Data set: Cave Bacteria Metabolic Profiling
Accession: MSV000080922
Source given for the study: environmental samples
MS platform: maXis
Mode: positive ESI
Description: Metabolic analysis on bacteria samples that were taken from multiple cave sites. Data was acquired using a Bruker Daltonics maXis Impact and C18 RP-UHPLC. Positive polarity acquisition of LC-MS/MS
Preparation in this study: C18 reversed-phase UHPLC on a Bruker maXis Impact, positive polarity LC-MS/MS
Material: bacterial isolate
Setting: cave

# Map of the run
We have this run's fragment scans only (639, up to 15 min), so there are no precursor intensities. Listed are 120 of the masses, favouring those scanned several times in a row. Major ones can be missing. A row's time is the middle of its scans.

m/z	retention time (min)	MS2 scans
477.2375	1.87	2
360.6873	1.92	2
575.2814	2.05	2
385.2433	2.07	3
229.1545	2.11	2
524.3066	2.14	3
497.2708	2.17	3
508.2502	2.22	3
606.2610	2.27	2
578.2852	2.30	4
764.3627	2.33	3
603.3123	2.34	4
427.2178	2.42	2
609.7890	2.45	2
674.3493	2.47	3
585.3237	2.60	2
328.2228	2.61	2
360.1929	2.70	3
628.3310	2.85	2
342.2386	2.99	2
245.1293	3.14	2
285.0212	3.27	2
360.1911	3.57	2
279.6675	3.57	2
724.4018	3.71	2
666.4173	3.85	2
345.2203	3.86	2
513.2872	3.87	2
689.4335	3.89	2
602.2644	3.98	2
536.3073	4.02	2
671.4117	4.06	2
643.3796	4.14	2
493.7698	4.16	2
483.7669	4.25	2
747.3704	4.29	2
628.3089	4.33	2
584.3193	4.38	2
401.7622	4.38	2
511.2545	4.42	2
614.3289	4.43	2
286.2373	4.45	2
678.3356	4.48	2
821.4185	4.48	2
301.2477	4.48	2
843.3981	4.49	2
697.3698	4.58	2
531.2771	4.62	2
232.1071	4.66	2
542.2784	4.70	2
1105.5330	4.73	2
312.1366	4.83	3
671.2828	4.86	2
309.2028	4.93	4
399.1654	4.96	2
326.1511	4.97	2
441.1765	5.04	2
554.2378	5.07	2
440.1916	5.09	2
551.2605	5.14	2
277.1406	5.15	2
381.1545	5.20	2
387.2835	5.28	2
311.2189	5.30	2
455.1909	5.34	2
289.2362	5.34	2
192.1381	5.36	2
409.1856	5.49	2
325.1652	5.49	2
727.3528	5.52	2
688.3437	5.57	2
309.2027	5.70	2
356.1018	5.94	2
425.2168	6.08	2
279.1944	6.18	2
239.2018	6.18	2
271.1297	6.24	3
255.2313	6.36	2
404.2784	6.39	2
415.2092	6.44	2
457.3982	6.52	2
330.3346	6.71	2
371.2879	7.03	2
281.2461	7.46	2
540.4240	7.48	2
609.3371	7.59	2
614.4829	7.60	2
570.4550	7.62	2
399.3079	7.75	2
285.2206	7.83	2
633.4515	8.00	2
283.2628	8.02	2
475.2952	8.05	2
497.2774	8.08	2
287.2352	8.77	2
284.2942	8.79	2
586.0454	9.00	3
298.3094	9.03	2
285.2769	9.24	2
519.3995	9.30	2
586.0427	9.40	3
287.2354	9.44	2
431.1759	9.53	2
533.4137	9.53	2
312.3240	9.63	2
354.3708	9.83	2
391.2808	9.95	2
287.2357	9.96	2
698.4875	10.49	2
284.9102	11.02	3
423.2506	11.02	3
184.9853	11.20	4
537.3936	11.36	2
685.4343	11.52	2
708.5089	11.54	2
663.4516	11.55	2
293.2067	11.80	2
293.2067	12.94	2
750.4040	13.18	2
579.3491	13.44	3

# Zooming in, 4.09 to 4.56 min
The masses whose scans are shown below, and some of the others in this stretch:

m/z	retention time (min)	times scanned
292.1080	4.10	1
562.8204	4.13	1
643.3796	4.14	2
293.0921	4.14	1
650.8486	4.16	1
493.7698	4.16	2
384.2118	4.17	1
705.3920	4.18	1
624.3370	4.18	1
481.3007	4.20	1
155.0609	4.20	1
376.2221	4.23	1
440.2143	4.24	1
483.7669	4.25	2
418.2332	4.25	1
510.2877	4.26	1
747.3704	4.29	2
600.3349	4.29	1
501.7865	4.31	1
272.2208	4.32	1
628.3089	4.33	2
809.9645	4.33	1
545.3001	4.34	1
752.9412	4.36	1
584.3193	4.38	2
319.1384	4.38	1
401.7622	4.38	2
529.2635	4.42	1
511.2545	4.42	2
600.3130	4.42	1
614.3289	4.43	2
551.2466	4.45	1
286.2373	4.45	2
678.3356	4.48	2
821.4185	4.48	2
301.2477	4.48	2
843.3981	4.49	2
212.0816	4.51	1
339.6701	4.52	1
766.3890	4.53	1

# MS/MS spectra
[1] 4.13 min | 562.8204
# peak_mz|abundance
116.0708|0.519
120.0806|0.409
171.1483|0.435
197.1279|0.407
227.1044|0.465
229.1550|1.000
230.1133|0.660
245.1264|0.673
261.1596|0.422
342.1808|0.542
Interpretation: Small ions: 116.0708 C5H10NO2+.

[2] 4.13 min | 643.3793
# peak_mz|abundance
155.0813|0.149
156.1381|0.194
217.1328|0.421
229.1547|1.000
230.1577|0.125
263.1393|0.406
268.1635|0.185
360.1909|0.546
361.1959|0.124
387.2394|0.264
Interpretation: Likely formula C33H50N6O7 ([M+H]+, ion C33H51N6O7+). Likely class: Polypeptides.
Peak assignments:
  155.0813 = C7H11N2O2+
  156.1381 = C9H18NO+
  217.1328 = C13H17N2O+
  229.1547 = C11H21N2O3+
  263.1393 = C14H19N2O3+

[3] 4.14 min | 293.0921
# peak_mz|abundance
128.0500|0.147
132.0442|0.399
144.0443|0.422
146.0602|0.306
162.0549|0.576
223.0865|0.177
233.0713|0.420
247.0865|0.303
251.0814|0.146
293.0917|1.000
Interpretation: Composition C17H13N2O3+; not identified further.
Peak assignments:
  128.0500 = C9H6N+
  132.0442 = C8H6NO+
  144.0443 = C9H6NO+
  146.0602 = C9H8NO+
  162.0549 = C9H8NO2+
  223.0865 = C14H11N2O+ (C3H2O2 lost)
  233.0713 = C15H9N2O+ (C2H4O2 lost)
  247.0865 = C16H11N2O+ (CH2O2 lost)
  251.0814 = C15H11N2O2+ (C2H2O lost)
  293.0917 = C17H13N2O3+ (precursor)

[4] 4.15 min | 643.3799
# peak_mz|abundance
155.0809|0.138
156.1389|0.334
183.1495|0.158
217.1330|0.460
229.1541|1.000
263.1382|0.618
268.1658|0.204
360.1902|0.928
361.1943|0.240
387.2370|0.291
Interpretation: Tentatively CCC(C)C(N)C(=O)NCC(=O)NC(Cc1ccccc1)C(=O)N1CCCC1C(=O)NC(CC(C)C)C(=O)N1CCCC1C(=O)O or a related isomer (C33H50N6O7, [M+H]+).
Peak assignments:
  155.0809 = C7H11N2O2+
  156.1389 = C9H18NO+
  183.1495 = C10H19N2O+
  217.1330 = C13H17N2O+
  229.1541 = C11H21N2O3+
  268.1658 = C13H22N3O3+

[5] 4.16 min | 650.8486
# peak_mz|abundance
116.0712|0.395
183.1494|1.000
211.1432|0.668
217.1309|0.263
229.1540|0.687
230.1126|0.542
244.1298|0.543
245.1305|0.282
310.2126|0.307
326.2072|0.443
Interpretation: Small ions: 116.0712 C5H10NO2+.

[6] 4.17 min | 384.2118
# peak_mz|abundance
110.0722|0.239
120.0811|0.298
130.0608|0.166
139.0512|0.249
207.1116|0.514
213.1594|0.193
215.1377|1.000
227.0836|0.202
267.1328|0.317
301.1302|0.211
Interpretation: No annotation.

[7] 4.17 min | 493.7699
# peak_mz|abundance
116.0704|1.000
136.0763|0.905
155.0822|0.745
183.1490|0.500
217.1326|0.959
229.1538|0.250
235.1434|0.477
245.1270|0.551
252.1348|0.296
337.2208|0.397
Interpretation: Small ions: 116.0704 C5H10NO2+.

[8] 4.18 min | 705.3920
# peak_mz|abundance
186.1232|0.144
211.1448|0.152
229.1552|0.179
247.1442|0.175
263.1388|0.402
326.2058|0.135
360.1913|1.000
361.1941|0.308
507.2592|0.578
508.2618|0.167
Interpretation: Likely formula C38H52N6O7 ([M+H]+, ion C38H53N6O7+).
Peak assignments:
  186.1232 = C8H16N3O2+
  211.1448 = C11H19N2O2+
  229.1552 = C11H21N2O3+
  247.1442 = C14H19N2O2+
  263.1388 = C14H19N2O3+

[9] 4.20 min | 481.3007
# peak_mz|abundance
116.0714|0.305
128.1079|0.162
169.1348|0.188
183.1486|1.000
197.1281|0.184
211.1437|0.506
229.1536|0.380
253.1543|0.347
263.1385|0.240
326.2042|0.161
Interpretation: Likely formula C24H40N4O6 ([M+H]+, ion C24H41N4O6+). Likely class: Polypeptides.
Peak assignments:
  116.0714 = C5H10NO2+
  128.1079 = C7H14NO+
  169.1348 = C9H17N2O+
  183.1486 = C10H19N2O+
  197.1281 = C10H17N2O2+
  211.1437 = C11H19N2O2+
  229.1536 = C11H21N2O3+
  253.1543 = C13H21N2O3+
  263.1385 = C14H19N2O3+
  326.2042 = C16H28N3O4+

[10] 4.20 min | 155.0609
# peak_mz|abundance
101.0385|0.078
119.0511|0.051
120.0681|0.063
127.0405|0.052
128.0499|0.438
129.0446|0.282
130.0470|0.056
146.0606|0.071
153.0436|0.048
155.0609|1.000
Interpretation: Likely formula C10H6N2 ([M+H]+, ion C10H7N2+). A better scan would help confirm this.
Peak assignments:
  101.0385 = C8H5+ (C2H2N2 lost)
  128.0499 = C9H6N+ (HCN lost)
  129.0446 = C8H5N2+ (C2H2 lost)
  155.0609 = C10H7N2+ (precursor)
Possible structures for C10H6N2 [M+H]+ (probability):
  3,6-diazatricyclo[6.2.2.02,7]dodeca-1,3,5,7,9,11-hexaene, c1cnc2c3ccc(cc3)c2n1: 11%
  not listed: 89%

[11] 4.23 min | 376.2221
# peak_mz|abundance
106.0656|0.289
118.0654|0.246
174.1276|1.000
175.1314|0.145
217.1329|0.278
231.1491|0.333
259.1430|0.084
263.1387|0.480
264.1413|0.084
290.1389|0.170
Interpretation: Tentative composition C20H30N3O4+. A better scan would help confirm this.
Peak assignments:
  106.0656 = C7H8N+
  118.0654 = C8H8N+
  174.1276 = C12H16N+
  217.1329 = C13H17N2O+
  231.1491 = C14H19N2O+
  259.1430 = C15H19N2O2+
  263.1387 = C14H19N2O3+
  290.1389 = C16H20NO4+ (C4H10N2 lost)

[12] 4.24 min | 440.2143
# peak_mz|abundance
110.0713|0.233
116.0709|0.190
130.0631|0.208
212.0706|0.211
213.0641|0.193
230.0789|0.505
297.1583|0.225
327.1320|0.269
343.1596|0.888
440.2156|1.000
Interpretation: Small ions: 116.0709 C5H10NO2+.

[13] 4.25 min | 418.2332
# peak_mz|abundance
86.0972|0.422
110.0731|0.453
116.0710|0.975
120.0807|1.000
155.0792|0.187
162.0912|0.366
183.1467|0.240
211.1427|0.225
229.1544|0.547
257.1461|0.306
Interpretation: Small ions: 116.0710 C5H10NO2+, 86.0972 C5H12N+.

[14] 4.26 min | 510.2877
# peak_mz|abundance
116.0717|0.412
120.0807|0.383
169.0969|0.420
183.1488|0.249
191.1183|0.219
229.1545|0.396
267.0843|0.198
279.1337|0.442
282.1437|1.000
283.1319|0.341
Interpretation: Small ions: 116.0717 C5H10NO2+.

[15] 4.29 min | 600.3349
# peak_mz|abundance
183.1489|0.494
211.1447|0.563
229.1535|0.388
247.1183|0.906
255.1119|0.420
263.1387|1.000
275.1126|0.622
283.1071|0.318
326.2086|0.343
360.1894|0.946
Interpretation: Likely formula C31H45N5O7 ([M+H]+, ion C31H46N5O7+). Likely class: Polypeptides. A better scan would help confirm this.
Peak assignments:
  183.1489 = C10H19N2O+
  211.1447 = C11H19N2O2+
  229.1535 = C11H21N2O3+
  263.1387 = C14H19N2O3+

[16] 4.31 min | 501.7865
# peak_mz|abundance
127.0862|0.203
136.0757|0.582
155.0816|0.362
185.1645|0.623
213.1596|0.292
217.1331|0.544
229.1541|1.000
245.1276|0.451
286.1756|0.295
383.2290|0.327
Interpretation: Unassigned.

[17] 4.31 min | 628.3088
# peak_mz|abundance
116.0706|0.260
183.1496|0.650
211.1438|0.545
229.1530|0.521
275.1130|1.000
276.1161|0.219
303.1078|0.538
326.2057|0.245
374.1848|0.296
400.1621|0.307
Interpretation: Small ions: 116.0706 C5H10NO2+.

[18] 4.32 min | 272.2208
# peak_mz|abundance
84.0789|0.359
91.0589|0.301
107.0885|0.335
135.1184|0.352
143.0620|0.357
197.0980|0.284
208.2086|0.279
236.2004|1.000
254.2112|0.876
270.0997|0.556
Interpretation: Tentative composition C15H30NO3+.

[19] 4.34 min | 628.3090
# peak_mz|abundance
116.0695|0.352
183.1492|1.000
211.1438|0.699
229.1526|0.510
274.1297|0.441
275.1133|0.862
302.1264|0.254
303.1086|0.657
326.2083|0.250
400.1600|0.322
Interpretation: Small ions: 116.0695 C5H10NO2+.

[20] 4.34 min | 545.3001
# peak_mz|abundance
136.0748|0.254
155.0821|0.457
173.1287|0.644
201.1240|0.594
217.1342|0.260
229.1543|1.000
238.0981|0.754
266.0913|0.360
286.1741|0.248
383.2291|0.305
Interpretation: Not annotated.

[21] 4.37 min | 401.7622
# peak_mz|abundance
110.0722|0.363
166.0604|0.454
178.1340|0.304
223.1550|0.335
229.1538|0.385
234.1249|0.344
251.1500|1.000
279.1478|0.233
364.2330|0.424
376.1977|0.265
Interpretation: Not annotated.

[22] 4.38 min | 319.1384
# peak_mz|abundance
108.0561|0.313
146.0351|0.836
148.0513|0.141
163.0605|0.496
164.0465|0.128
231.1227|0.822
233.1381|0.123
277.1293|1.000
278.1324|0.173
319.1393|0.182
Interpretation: Likely formula C15H18N4O4 ([M+H]+, ion C15H19N4O4+).
Peak assignments:
  108.0561 = C5H6N3+
  146.0351 = C7H4N3O+
  148.0513 = C7H6N3O+
  163.0605 = C7H7N4O+
  164.0465 = C7H6N3O2+
  231.1227 = C12H15N4O+ (C3H4O3 lost)
  233.1381 = C12H17N4O+ (C3H2O3 lost)
  277.1293 = C13H17N4O3+ (C2H2O lost)
  319.1393 = C15H19N4O4+ (precursor)

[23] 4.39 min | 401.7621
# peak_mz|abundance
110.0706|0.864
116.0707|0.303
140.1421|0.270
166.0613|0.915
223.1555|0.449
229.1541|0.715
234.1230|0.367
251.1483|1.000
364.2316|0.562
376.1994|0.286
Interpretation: Small ions: 140.1421 C9H18N+, 116.0707 C5H10NO2+.

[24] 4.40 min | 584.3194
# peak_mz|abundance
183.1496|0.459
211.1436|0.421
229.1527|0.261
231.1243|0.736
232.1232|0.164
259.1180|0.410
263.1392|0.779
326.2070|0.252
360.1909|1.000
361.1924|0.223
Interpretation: No annotation.

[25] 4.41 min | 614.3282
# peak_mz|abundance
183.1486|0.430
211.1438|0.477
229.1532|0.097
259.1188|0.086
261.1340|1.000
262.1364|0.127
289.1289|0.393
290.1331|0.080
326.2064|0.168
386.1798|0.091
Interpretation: Tentative composition C30H44N7O7+.
Peak assignments:
  183.1486 = C10H19N2O+
  211.1438 = C11H19N2O2+
  229.1532 = C11H21N2O3+

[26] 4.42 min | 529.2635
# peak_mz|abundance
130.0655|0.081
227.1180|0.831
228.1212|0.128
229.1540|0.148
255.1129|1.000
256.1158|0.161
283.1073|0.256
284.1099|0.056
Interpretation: Composition C27H37N4O7+; not identified further. Another ion of the same compound would help confirm this.
Peak assignments:
  130.0655 = C9H8N+
  227.1180 = C14H15N2O+
  229.1540 = C11H21N2O3+
  255.1129 = C15H15N2O2+

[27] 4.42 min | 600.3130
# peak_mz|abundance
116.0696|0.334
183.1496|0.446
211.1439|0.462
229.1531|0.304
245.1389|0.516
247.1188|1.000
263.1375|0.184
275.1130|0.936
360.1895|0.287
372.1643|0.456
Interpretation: Tentative composition C29H42N7O7+.
Peak assignments:
  183.1496 = C10H19N2O+
  211.1439 = C11H19N2O2+
  229.1531 = C11H21N2O3+

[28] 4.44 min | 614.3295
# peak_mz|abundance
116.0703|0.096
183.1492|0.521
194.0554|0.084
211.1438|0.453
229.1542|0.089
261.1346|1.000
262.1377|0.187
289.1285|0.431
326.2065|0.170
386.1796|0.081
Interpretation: Tentative composition C30H44N7O7+.
Peak assignments:
  116.0703 = C5H10NO2+
  183.1492 = C10H19N2O+
  194.0554 = C8H8N3O3+
  211.1438 = C11H19N2O2+
  229.1542 = C11H21N2O3+

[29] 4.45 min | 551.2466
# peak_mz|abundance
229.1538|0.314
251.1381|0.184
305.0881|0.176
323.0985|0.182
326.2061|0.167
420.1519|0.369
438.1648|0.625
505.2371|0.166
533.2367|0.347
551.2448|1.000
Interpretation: Likely formula C27H36N4O7 ([M+Na]+, ion C27H36N4NaO7+). A better scan would help confirm this.
Peak assignments:
  420.1519 = C21H23N3NaO5+
  505.2371 = C26H34N4NaO5+ (CH2O2 lost)
  533.2367 = C27H34N4NaO6+ (H2O lost)
  551.2448 = C27H36N4NaO7+ (precursor)

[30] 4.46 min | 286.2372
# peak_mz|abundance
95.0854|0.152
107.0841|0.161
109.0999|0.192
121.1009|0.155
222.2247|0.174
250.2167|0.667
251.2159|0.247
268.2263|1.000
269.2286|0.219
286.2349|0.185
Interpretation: Tentative composition C16H32NO3+.
Peak assignments:
  95.0854 = C7H11+
  107.0841 = C8H11+
  109.0999 = C8H13+
  121.1009 = C9H13+
  250.2167 = C16H28NO+ (2 H2O lost)
  268.2263 = C16H30NO2+ (H2O lost)
  286.2349 = C16H32NO3+ (precursor)

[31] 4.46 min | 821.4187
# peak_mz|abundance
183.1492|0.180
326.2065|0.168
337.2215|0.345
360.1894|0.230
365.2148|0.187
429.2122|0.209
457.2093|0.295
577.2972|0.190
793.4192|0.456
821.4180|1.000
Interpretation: Likely formula C41H56N8O10 ([M+H]+, ion C41H57N8O10+).
Peak assignments:
  183.1492 = C10H19N2O+
  821.4180 = C41H57N8O10+ (precursor)

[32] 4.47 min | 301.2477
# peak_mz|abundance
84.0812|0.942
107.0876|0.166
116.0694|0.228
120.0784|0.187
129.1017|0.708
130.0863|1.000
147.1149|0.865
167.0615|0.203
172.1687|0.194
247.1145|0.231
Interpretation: [M+H]+ of C16H32N2O3; probably Lys-C10:0, CCCCCCCCCC(=O)NC(CCCCN)C(=O)O or a near isomer.
Peak assignments:
  84.0812 = C5H10N+
  116.0694 = C5H10NO2+
  129.1017 = C6H13N2O+
  130.0863 = C6H12NO2+
  172.1687 = C10H22NO+
Possible structures for C16H32N2O3 [M+H]+ (probability):
  Lys-C10:0, CCCCCCCCCC(=O)NC(CCCCN)C(=O)O: 43%
  C10:0 N-Acyl Lysine, CCCCCCCCCC(=O)NCCCCC(N)C(=O)O: 7%
  not listed: 50%

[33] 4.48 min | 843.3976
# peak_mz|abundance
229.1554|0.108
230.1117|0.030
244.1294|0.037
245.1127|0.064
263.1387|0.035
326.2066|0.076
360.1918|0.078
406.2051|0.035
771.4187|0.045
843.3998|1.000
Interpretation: Elutes with scan 31, and together they fit one molecule, C41H56N8O10, as [M+H]+ there and [M+Na]+ here. The ion is then C41H56N8NaO10+.

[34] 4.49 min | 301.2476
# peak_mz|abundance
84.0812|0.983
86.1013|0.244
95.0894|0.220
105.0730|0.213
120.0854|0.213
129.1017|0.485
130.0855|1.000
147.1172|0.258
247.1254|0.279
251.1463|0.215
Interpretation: [M+H]+ of C16H32N2O3; probably Lys-C10:0, CCCCCCCCCC(=O)NC(CCCCN)C(=O)O or a near isomer. Some main peaks are unassigned, so the spectrum may be mixed.

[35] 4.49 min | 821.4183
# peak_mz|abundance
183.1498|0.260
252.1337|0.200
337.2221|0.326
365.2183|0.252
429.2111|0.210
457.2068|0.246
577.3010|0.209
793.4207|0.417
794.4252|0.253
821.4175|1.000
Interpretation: Likely formula C41H56N8O10 ([M+H]+, ion C41H57N8O10+).
Peak assignments:
  183.1498 = C10H19N2O+
  252.1337 = C12H18N3O3+
  793.4207 = C40H57N8O9+ (CO lost)
  821.4175 = C41H57N8O10+ (precursor)

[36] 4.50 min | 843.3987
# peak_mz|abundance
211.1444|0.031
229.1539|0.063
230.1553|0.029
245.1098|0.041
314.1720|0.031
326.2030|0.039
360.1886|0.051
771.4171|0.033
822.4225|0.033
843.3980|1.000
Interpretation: Comes out with scan 31, and together they fit one molecule, C41H56N8O10, as [M+H]+ there and [M+Na]+ here. That would make the ion C41H56N8NaO10+.

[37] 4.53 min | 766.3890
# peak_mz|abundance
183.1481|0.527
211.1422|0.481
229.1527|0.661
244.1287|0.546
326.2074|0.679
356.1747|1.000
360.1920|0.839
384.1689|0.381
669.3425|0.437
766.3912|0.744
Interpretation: No annotation.

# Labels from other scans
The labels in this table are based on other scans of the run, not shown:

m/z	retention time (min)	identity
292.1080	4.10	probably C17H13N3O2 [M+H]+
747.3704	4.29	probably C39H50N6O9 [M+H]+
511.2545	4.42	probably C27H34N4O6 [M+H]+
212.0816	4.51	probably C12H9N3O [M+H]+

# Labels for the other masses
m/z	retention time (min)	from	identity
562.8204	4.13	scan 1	unlabelled
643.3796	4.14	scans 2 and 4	tentatively CCC(C)C(N)C(=O)NCC(=O)NC(Cc1ccccc1)C(=O)N1CCCC1C(=O)NC(CC(C)C)C(=O)N1CCCC1C(=O)O or an isomer, C33H50N6O7 [M+H]+
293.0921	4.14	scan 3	C17H13N2O3+
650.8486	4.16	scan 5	unlabelled
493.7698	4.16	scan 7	unlabelled
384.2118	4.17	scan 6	unlabelled
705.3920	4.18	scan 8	probably C38H52N6O7 [M+H]+
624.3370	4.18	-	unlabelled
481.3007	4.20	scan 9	probably C24H40N4O6 [M+H]+
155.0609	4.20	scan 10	probably C10H6N2 [M+H]+
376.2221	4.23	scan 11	tentatively C20H30N3O4+
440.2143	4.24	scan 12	unlabelled
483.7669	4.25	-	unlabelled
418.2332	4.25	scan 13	unlabelled
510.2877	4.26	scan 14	unlabelled
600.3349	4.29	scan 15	probably C31H45N5O7 [M+H]+
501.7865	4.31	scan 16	unlabelled
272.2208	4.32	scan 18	tentatively C15H30NO3+
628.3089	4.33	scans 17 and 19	unlabelled
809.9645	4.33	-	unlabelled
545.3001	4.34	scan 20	unlabelled
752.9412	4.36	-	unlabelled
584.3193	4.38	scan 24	unlabelled
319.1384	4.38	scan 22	probably C15H18N4O4 [M+H]+
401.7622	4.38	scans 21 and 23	unlabelled
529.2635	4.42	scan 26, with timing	probably [M+H]+ of the molecule that gives 551.2466 (C27H36N4O7)
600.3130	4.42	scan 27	tentatively C29H42N7O7+
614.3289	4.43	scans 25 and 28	tentatively C30H44N7O7+
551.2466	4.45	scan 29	probably C27H36N4O7 [M+Na]+
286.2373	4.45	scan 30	tentatively C16H32NO3+
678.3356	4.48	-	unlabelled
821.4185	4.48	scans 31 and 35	probably C41H56N8O10 [M+H]+
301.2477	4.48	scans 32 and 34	likely Lys-C10:0 or an isomer, C16H32N2O3 [M+H]+
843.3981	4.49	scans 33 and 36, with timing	probably [M+Na]+ of the molecule that gives 821.4185 (C41H56N8O10)
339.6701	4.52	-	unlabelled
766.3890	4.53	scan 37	unlabelled

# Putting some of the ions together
- At 4.45 min, 2 masses probably come from one molecule, C27H36N4O7: 551.2466 [M+Na]+ and 529.2635 [M+H]+.
- At 4.48 min, 2 masses probably come from one molecule, C41H56N8O10: 821.4185 [M+H]+ and 843.3981 [M+Na]+.